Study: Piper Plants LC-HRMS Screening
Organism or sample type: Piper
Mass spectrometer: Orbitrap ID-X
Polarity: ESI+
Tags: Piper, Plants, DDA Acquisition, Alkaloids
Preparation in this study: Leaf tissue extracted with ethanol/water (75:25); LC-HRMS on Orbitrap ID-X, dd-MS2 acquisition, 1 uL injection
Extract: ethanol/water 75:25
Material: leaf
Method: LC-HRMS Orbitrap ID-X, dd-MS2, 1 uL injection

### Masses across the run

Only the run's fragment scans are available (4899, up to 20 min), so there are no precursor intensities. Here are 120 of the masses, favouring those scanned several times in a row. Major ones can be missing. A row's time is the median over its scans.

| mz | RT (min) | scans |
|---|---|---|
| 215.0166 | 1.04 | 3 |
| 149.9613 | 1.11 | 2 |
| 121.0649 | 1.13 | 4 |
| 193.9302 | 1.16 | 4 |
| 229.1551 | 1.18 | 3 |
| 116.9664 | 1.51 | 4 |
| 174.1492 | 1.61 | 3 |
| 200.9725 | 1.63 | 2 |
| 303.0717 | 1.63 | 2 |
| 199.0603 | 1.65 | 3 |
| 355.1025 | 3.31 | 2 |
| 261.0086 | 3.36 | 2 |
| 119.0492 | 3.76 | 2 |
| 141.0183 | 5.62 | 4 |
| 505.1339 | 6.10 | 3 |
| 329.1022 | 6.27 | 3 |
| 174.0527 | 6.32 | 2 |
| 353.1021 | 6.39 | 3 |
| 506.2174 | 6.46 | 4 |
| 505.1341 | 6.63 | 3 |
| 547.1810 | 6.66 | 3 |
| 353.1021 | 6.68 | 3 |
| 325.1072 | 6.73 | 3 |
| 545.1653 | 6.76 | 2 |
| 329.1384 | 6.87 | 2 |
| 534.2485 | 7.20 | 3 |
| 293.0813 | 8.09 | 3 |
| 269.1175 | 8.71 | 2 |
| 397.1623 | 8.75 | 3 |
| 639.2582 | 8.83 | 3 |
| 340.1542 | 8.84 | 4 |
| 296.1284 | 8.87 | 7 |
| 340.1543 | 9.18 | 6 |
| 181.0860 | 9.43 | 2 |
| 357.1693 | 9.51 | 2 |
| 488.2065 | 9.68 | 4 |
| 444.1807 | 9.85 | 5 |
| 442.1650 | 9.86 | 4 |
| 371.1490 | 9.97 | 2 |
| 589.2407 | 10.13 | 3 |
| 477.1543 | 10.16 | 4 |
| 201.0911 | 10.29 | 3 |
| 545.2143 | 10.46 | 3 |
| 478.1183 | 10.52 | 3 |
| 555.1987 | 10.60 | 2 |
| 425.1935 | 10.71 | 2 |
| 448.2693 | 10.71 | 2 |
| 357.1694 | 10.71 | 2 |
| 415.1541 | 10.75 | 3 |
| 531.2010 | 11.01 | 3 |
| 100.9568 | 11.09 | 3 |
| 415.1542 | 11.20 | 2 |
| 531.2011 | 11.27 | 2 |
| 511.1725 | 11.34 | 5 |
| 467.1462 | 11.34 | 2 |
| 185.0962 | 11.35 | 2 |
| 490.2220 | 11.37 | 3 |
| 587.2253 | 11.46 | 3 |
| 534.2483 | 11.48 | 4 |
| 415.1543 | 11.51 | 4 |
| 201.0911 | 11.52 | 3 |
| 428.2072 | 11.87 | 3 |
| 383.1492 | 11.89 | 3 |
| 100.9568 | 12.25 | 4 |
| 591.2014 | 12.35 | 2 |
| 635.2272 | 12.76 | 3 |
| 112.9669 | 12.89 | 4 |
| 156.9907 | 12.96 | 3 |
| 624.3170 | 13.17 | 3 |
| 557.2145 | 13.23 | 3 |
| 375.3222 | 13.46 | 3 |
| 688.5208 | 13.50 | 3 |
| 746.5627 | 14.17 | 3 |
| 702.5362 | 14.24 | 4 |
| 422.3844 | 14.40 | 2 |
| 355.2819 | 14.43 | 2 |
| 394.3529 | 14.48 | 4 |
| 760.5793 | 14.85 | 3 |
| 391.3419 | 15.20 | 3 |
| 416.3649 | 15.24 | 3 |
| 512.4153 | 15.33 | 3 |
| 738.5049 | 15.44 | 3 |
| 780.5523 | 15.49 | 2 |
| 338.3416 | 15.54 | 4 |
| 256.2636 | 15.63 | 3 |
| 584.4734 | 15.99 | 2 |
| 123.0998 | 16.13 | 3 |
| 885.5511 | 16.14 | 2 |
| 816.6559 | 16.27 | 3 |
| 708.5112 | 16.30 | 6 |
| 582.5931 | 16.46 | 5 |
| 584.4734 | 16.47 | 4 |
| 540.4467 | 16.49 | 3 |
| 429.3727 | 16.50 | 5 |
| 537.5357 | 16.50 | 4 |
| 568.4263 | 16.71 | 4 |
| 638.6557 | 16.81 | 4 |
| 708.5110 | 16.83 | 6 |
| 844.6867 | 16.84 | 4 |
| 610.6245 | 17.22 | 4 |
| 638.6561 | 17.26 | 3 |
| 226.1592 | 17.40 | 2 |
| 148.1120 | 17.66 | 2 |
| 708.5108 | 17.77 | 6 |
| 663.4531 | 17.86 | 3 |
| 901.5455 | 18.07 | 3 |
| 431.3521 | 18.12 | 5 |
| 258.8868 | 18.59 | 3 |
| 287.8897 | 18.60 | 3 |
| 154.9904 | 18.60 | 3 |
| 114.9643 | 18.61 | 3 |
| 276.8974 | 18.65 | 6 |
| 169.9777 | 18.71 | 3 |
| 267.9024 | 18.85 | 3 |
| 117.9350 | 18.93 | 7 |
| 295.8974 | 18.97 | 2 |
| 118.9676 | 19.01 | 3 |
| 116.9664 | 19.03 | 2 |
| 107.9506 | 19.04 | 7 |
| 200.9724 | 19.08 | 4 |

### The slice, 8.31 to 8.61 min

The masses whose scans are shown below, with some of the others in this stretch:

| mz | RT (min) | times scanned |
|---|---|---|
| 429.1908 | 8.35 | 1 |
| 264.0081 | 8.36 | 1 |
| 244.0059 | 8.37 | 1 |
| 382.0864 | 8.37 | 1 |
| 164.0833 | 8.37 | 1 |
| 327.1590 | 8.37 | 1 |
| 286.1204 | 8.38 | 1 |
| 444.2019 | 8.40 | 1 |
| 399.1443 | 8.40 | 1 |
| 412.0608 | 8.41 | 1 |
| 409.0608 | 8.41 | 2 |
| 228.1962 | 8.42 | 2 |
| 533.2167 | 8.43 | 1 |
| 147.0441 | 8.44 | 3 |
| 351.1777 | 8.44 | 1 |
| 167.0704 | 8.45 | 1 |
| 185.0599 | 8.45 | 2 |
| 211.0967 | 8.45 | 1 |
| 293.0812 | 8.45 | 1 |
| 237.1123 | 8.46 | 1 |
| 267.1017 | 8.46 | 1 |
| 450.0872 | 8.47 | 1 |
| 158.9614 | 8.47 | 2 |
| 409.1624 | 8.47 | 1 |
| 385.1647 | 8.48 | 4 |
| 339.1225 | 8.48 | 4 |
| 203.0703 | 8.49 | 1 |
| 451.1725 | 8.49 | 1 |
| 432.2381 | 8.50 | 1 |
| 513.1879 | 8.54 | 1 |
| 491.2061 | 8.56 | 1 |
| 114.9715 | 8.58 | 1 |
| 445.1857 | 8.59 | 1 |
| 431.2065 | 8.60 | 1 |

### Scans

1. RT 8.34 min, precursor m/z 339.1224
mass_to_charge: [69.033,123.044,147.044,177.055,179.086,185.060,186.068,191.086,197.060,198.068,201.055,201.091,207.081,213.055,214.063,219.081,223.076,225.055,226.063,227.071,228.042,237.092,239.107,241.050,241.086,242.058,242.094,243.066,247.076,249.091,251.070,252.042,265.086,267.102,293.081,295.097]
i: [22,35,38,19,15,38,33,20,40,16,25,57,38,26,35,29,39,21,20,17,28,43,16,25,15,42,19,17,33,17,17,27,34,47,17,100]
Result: Ion formula C20H19O5+; adduct and structure open.
Peak formulas, by exact mass:
m/z 69.033 C4H5O+
m/z 123.044 C7H7O2+
m/z 147.044 C9H7O2+ (C11H12O3 lost)
m/z 177.055 C10H9O3+ (C10H10O2 lost)
m/z 179.086 C14H11+ (C6H8O5 lost)
m/z 185.060 C12H9O2+ (C8H10O3 lost)
m/z 186.068 C12H10O2+•
m/z 191.086 C15H11+ (C5H8O5 lost)
m/z 197.060 C13H9O2+ (C7H10O3 lost)
m/z 198.068 C13H10O2+•
m/z 201.055 C12H9O3+ (C8H10O2 lost)
m/z 201.091 C13H13O2+ (C7H6O3 lost)
m/z 207.081 C15H11O+ (C5H8O4 lost)
m/z 213.055 C13H9O3+ (C7H10O2 lost)
m/z 214.063 C13H10O3+•
m/z 219.081 C16H11O+ (C4H8O4 lost)
m/z 223.076 C15H11O2+ (C5H8O3 lost)
m/z 226.063 C14H10O3+•
m/z 227.071 C14H11O3+ (C6H8O2 lost)
m/z 228.042 C13H8O4+•
m/z 237.092 C16H13O2+ (C4H6O3 lost)
m/z 239.107 C16H15O2+ (C4H4O3 lost)
m/z 241.086 C15H13O3+ (C5H6O2 lost)
m/z 242.058 C14H10O4+•
m/z 242.094 C15H14O3+•
m/z 243.066 C14H11O4+ (C6H8O lost)
m/z 247.076 C17H11O2+ (C3H8O3 lost)
m/z 249.091 C17H13O2+ (C3H6O3 lost)
m/z 251.070 C16H11O3+ (C4H8O2 lost)
m/z 252.042 C15H8O4+•
m/z 265.086 C17H13O3+ (C3H6O2 lost)
m/z 267.102 C17H15O3+ (C3H4O2 lost)
m/z 293.081 C18H13O4+ (C2H6O lost)
m/z 295.097 C18H15O4+ (C2H4O lost)

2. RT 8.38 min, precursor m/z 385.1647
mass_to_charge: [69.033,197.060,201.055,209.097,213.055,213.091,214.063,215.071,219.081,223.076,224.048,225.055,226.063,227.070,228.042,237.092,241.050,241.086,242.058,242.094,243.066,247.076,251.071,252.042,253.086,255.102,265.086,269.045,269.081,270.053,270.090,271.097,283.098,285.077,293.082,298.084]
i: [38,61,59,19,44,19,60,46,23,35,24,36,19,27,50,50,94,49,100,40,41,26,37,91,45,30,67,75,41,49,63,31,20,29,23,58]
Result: Ion C22H25O6+, likely [M+H]+ of C22H24O6; structure open.
Peak formulas, by exact mass:
m/z 69.033 C4H5O+
m/z 197.060 C13H9O2+ (C9H16O4 lost)
m/z 201.055 C12H9O3+ (C10H16O3 lost)
m/z 209.097 C15H13O+ (C7H12O5 lost)
m/z 213.055 C13H9O3+ (C9H16O3 lost)
m/z 213.091 C14H13O2+ (C8H12O4 lost)
m/z 214.063 C13H10O3+•
m/z 215.071 C13H11O3+ (C9H14O3 lost)
m/z 219.081 C16H11O+ (C6H14O5 lost)
m/z 223.076 C15H11O2+ (C7H14O4 lost)
m/z 225.055 C14H9O3+ (C8H16O3 lost)
m/z 227.070 C14H11O3+ (C8H14O3 lost)
m/z 228.042 C13H8O4+•
m/z 237.092 C16H13O2+ (C6H12O4 lost)
m/z 241.050 C14H9O4+ (C8H16O2 lost)
m/z 241.086 C15H13O3+ (C7H12O3 lost)
m/z 242.058 C14H10O4+•
m/z 242.094 C15H14O3+•
m/z 243.066 C14H11O4+ (C8H14O2 lost)
m/z 251.071 C16H11O3+ (C6H14O3 lost)
m/z 252.042 C15H8O4+•
m/z 253.086 C16H13O3+ (C6H12O3 lost)
m/z 255.102 C16H15O3+ (C6H10O3 lost)
m/z 265.086 C17H13O3+ (C5H12O3 lost)
m/z 269.081 C16H13O4+ (C6H12O2 lost)
m/z 271.097 C16H15O4+ (C6H10O2 lost)

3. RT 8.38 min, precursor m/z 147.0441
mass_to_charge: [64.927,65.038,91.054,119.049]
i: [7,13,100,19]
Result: Ion formula C9H7O2+; adduct and structure open.
Peak formulas, by exact mass:
m/z 65.038 C5H5+ (C4H2O2 lost)
m/z 91.054 C7H7+ (C2O2 lost)
m/z 119.049 C8H7O+ (CO lost)

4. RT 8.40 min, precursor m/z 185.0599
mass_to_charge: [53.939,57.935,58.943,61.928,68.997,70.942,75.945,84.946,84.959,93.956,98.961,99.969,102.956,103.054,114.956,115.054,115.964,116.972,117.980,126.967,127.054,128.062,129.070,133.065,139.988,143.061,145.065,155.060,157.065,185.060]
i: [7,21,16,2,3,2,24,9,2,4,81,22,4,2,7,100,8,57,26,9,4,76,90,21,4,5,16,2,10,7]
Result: Ion formula probably C12H9O2+.
Peak formulas, by exact mass:
m/z 115.054 C9H7+ (C3H2O2 lost)
m/z 128.062 C10H8+•
m/z 129.070 C10H9+ (C2O2 lost)
m/z 157.065 C11H9O+ (CO lost)
m/z 185.060 precursor

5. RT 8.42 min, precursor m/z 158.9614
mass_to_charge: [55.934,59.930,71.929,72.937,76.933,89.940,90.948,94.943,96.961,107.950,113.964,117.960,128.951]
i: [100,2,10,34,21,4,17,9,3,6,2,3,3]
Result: Reads as salt cluster ion.

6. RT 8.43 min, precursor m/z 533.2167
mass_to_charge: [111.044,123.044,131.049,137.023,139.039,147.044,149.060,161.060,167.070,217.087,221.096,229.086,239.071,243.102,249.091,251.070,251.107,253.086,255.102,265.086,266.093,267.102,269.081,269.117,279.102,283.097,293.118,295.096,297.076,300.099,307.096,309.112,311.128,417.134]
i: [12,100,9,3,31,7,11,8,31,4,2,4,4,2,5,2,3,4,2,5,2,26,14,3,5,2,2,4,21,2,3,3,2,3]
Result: Formula candidates: C31H33O8+ 0.68. Under C31H33O8+: fragments: 297.076 C17H13O5+, 295.096 C18H15O4+, 279.102 C18H15O3+, 269.081 C16H13O4+, 267.102 C17H15O3+, 265.086 C17H13O3+, 253.086 C16H13O3+, 249.091 C17H13O2+, 229.086 C14H13O3+, 217.087 C13H13O3+, 167.070 C9H11O3+, 161.060 C10H9O2+, 149.060 C9H9O2+, 147.044 C9H7O2+, 139.039 C7H7O3+, 131.049 C9H7O+, 123.044 C7H7O2+, 111.044 C6H7O2+.

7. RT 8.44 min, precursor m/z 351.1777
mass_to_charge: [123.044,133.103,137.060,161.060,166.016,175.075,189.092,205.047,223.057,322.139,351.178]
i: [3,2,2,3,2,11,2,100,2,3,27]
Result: Ion formula probably C17H28NaO6+.
Peak formulas, by exact mass:
m/z 175.075 C11H11O2+
m/z 205.047 C9H10NaO4+ (C8H18O2 lost)
m/z 351.178 precursor

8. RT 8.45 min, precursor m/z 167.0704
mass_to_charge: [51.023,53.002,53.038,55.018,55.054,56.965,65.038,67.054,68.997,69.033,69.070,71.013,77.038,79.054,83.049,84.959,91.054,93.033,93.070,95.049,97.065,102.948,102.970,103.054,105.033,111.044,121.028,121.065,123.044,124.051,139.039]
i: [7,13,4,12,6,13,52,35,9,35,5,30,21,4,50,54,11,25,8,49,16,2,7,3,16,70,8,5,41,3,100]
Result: Ion formula C9H11O3+; adduct and structure open.
Peak formulas, by exact mass:
m/z 51.023 C4H3+ (C5H8O3 lost)
m/z 53.002 C3HO+ (C6H10O2 lost)
m/z 53.038 C4H5+ (C5H6O3 lost)
m/z 55.018 C3H3O+ (C6H8O2 lost)
m/z 55.054 C4H7+ (C5H4O3 lost)
m/z 65.038 C5H5+ (C4H6O3 lost)
m/z 67.054 C5H7+ (C4H4O3 lost)
m/z 68.997 C3HO2+ (C6H10O lost)
m/z 69.033 C4H5O+ (C5H6O2 lost)
m/z 69.070 C5H9+ (C4H2O3 lost)
m/z 71.013 C3H3O2+ (C6H8O lost)
m/z 77.038 C6H5+ (C3H6O3 lost)
m/z 79.054 C6H7+ (C3H4O3 lost)
m/z 83.049 C5H7O+ (C4H4O2 lost)
m/z 91.054 C7H7+ (C2H4O3 lost)
m/z 93.033 C6H5O+ (C3H6O2 lost)
m/z 93.070 C7H9+ (C2H2O3 lost)
m/z 95.049 C6H7O+ (C3H4O2 lost)
m/z 97.065 C6H9O+ (C3H2O2 lost)
m/z 105.033 C7H5O+ (C2H6O2 lost)
m/z 111.044 C6H7O2+ (C3H4O lost)
m/z 121.028 C7H5O2+ (C2H6O lost)
m/z 121.065 C8H9O+ (CH2O2 lost)
m/z 123.044 C7H7O2+ (C2H4O lost)
m/z 139.039 C7H7O3+ (C2H4 lost)

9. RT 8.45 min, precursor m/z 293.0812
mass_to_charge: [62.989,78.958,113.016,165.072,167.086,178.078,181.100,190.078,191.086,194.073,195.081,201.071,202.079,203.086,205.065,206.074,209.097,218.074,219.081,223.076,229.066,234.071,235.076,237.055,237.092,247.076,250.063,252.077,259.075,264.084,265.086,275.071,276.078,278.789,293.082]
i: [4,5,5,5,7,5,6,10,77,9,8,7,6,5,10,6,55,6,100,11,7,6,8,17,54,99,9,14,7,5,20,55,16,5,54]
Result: Ion C18H13O4+, likely [M+H]+ of C18H12O4; structure open.
Peak formulas, by exact mass:
m/z 191.086 C15H11+ (C3H2O4 lost)
m/z 195.081 C14H11O+ (C4H2O3 lost)
m/z 205.065 C15H9O+ (C3H4O3 lost)
m/z 209.097 C15H13O+ (C3O3 lost)
m/z 219.081 C16H11O+ (C2H2O3 lost)
m/z 229.066 C17H9O+ (CH2O2 + H2O lost)
m/z 237.055 C15H9O3+ (C3H4O lost)
m/z 252.077 C16H12O3+•
m/z 265.086 C17H13O3+ (CO lost)
m/z 276.078 C18H12O3+•
m/z 293.082 precursor

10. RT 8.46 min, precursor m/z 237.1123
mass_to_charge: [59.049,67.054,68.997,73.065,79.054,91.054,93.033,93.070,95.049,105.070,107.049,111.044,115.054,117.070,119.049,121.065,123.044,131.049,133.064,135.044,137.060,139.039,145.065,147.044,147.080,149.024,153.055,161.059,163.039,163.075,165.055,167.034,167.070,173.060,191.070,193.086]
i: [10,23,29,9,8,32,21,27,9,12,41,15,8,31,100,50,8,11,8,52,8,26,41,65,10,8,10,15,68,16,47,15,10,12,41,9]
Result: Ion formula C13H17O4+; adduct and structure open.
Peak formulas, by exact mass:
m/z 59.049 C3H7O+ (C10H10O3 lost)
m/z 67.054 C5H7+ (C8H10O4 lost)
m/z 68.997 C3HO2+ (C10H16O2 lost)
m/z 73.065 C4H9O+ (C9H8O3 lost)
m/z 79.054 C6H7+ (C7H10O4 lost)
m/z 91.054 C7H7+ (C6H10O4 lost)
m/z 93.033 C6H5O+ (C7H12O3 lost)
m/z 93.070 C7H9+ (C6H8O4 lost)
m/z 95.049 C6H7O+ (C7H10O3 lost)
m/z 105.070 C8H9+ (C5H8O4 lost)
m/z 107.049 C7H7O+ (C6H10O3 lost)
m/z 111.044 C6H7O2+ (C7H10O2 lost)
m/z 115.054 C9H7+ (C4H10O4 lost)
m/z 117.070 C9H9+ (C4H8O4 lost)
m/z 119.049 C8H7O+ (C5H10O3 lost)
m/z 121.065 C8H9O+ (C5H8O3 lost)
m/z 123.044 C7H7O2+ (C6H10O2 lost)
m/z 131.049 C9H7O+ (C4H10O3 lost)
m/z 133.064 C9H9O+ (C4H8O3 lost)
m/z 135.044 C8H7O2+ (C5H10O2 lost)
m/z 137.060 C8H9O2+ (C5H8O2 lost)
m/z 139.039 C7H7O3+ (C6H10O lost)
m/z 145.065 C10H9O+ (C3H8O3 lost)
m/z 147.044 C9H7O2+ (C4H10O2 lost)
m/z 147.080 C10H11O+ (C3H6O3 lost)
m/z 149.024 C8H5O3+ (C5H12O lost)
m/z 153.055 C8H9O3+ (C5H8O lost)
m/z 161.059 C10H9O2+ (C3H8O2 lost)
m/z 163.039 C9H7O3+ (C4H10O lost)
m/z 163.075 C10H11O2+ (C3H6O2 lost)
m/z 165.055 C9H9O3+ (C4H8O lost)
m/z 167.034 C8H7O4+ (C5H10 lost)
m/z 167.070 C9H11O3+ (C4H6O lost)
m/z 173.060 C11H9O2+
m/z 191.070 C11H11O3+ (C2H6O lost)
m/z 193.086 C11H13O3+ (C2H4O lost)

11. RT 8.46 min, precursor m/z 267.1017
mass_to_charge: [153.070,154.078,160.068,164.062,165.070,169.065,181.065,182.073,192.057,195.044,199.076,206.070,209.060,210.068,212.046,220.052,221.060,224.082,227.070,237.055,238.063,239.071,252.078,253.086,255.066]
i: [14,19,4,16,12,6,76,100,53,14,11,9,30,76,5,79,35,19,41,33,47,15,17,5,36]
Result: Ion formula C17H15O3+; adduct and structure open.
Peak formulas, by exact mass:
m/z 153.070 C12H9+ (C5H6O3 lost)
m/z 154.078 C12H10+•
m/z 164.062 C13H8+•
m/z 165.070 C13H9+ (C4H6O3 lost)
m/z 169.065 C12H9O+ (C5H6O2 lost)
m/z 181.065 C13H9O+ (C4H6O2 lost)
m/z 182.073 C13H10O+•
m/z 192.057 C14H8O+•
m/z 195.044 C13H7O2+ (C4H8O lost)
m/z 199.076 C13H11O2+ (C4H4O lost)
m/z 209.060 C14H9O2+ (C3H6O lost)
m/z 210.068 C14H10O2+•
m/z 220.052 C15H8O2+•
m/z 221.060 C15H9O2+ (C2H6O lost)
m/z 227.070 C14H11O3+ (C3H4 lost)
m/z 237.055 C15H9O3+ (C2H6 lost)
m/z 238.063 C15H10O3+•
m/z 252.078 C16H12O3+•
m/z 253.086 C16H13O3+ (CH2 lost)

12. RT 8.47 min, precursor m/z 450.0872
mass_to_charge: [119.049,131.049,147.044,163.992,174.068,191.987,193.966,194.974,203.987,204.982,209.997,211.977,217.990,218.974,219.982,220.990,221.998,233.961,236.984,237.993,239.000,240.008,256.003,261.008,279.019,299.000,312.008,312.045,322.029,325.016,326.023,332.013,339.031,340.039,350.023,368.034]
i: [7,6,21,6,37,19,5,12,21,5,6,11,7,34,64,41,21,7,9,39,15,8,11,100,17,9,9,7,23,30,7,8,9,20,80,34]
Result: Reads as metal adduct ion.

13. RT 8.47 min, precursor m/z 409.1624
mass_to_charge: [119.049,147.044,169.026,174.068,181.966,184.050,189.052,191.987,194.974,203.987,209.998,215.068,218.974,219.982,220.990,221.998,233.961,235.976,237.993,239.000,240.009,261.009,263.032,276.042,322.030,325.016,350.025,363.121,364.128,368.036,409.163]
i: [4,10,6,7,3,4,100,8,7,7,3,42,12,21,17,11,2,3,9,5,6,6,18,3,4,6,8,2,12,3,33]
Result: Ion C22H26NaO6+, likely [M+Na]+ of C22H26O6; structure open.
Peak formulas, by exact mass:
m/z 147.044 C9H7O2+
m/z 169.026 C9H6NaO2+
m/z 189.052 C9H10NaO3+
m/z 215.068 C11H12NaO3+ (C11H14O3 lost)
m/z 263.032 C14H8NaO4+ (C8H18O2 lost)
m/z 364.128 C20H21NaO5+•
m/z 409.163 precursor

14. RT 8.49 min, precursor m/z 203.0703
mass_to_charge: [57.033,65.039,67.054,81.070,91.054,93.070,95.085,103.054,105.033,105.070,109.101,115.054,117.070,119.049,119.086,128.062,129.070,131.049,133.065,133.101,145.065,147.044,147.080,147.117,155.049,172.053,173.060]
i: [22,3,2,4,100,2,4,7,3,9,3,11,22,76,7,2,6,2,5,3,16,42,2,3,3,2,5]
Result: Ion formula C12H11O3+; adduct and structure open.
Peak formulas, by exact mass:
m/z 57.033 C3H5O+ (C9H6O2 lost)
m/z 91.054 C7H7+ (C5H4O3 lost)
m/z 103.054 C8H7+ (C4H4O3 lost)
m/z 105.070 C8H9+ (C4H2O3 lost)
m/z 115.054 C9H7+ (C3H4O3 lost)
m/z 117.070 C9H9+ (C3H2O3 lost)
m/z 119.049 C8H7O+ (C4H4O2 lost)
m/z 119.086 C9H11+ (C3O3 lost)
m/z 129.070 C10H9+ (C2H2O3 lost)
m/z 133.065 C9H9O+ (C3H2O2 lost)
m/z 145.065 C10H9O+ (C2H2O2 lost)
m/z 147.044 C9H7O2+ (C3H4O lost)
m/z 173.060 C11H9O2+ (CH2O lost)

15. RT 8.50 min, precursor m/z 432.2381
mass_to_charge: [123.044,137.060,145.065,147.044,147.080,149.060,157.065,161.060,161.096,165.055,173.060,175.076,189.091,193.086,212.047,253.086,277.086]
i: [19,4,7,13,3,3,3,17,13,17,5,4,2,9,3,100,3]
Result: Ion formula probably C24H34NO6+. Much of the strong signal is not assigned to this ion.

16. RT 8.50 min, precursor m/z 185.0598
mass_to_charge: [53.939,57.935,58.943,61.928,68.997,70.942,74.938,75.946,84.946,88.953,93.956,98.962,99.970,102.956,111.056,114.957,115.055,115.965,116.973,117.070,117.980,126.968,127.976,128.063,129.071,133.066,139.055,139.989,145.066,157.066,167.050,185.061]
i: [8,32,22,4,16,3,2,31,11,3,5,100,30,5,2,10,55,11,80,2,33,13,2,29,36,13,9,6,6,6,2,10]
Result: Ion formula probably C12H9O2+. Much of the strong signal is not assigned to this ion.

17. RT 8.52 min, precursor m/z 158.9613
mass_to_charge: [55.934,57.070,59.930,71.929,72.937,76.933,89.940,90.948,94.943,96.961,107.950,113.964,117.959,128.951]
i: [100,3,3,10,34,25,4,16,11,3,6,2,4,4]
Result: Reads as salt cluster ion.

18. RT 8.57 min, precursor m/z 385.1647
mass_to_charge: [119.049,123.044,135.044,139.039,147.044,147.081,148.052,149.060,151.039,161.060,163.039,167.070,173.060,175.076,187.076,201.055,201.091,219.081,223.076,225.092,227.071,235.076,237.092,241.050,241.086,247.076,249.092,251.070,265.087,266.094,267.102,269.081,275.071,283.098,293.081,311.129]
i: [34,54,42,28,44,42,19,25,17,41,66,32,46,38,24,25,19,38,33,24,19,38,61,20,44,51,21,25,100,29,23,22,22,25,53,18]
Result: Ion formula probably C22H25O6+.
Peak formulas, by exact mass:
m/z 119.049 C8H7O+
m/z 123.044 C7H7O2+
m/z 135.044 C8H7O2+
m/z 139.039 C7H7O3+
m/z 147.044 C9H7O2+
m/z 147.081 C10H11O+
m/z 148.052 C9H8O2+•
m/z 149.060 C9H9O2+
m/z 151.039 C8H7O3+
m/z 161.060 C10H9O2+
m/z 163.039 C9H7O3+
m/z 167.070 C9H11O3+
m/z 173.060 C11H9O2+
m/z 175.076 C11H11O2+
m/z 187.076 C12H11O2+ (C10H14O4 lost)
m/z 201.055 C12H9O3+ (C10H16O3 lost)
m/z 201.091 C13H13O2+ (C9H12O4 lost)
m/z 219.081 C16H11O+ (C6H14O5 lost)
m/z 223.076 C15H11O2+ (C7H14O4 lost)
m/z 227.071 C14H11O3+ (C8H14O3 lost)
m/z 237.092 C16H13O2+ (C6H12O4 lost)
m/z 241.050 C14H9O4+ (C8H16O2 lost)
m/z 241.086 C15H13O3+ (C7H12O3 lost)
m/z 251.070 C16H11O3+ (C6H14O3 lost)
m/z 265.087 C17H13O3+ (C5H12O3 lost)
m/z 266.094 C17H14O3+•
m/z 269.081 C16H13O4+ (C6H12O2 lost)

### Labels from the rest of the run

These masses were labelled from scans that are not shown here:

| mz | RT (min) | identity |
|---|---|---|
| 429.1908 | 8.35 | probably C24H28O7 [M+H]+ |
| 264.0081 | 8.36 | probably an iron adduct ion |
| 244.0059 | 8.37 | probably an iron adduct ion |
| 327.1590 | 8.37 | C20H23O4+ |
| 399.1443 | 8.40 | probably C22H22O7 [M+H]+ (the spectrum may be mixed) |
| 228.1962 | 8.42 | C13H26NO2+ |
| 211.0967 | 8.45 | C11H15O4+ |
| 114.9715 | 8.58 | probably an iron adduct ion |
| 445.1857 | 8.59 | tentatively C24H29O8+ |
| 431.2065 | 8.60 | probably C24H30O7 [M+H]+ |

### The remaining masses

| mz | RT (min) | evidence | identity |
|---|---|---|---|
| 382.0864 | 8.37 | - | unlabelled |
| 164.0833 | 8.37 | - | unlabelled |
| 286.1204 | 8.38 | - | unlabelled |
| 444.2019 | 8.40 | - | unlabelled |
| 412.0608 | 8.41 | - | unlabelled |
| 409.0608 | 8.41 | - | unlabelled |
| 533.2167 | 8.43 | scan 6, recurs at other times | unlabelled (perhaps background, or a peak's tail) |
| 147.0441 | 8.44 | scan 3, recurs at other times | C9H7O2+ (perhaps background, or a peak's tail) |
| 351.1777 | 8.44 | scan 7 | tentatively C17H28NaO6+ |
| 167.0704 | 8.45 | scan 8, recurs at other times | C9H11O3+ (perhaps background, or a peak's tail) |
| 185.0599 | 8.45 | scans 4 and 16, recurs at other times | tentatively C12H9O2+ (perhaps background, or a peak's tail) |
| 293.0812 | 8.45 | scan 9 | probably C18H12O4 [M+H]+ |
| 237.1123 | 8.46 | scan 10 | C13H17O4+ |
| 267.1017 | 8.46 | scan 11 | C17H15O3+ |
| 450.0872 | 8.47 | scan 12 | probably a metal adduct ion |
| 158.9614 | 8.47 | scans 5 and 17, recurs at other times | probably a salt cluster ion (perhaps background, or a peak's tail) |
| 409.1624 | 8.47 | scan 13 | probably C22H26O6 [M+Na]+ |
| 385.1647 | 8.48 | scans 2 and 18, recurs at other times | probably C22H24O6 [M+H]+ (perhaps background, or a peak's tail) |
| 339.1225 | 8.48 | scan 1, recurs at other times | C20H19O5+ (perhaps background, or a peak's tail) |
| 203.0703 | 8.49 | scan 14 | C12H11O3+ |
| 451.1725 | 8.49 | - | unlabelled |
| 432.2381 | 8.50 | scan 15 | tentatively C24H34NO6+ (the spectrum may be mixed) |
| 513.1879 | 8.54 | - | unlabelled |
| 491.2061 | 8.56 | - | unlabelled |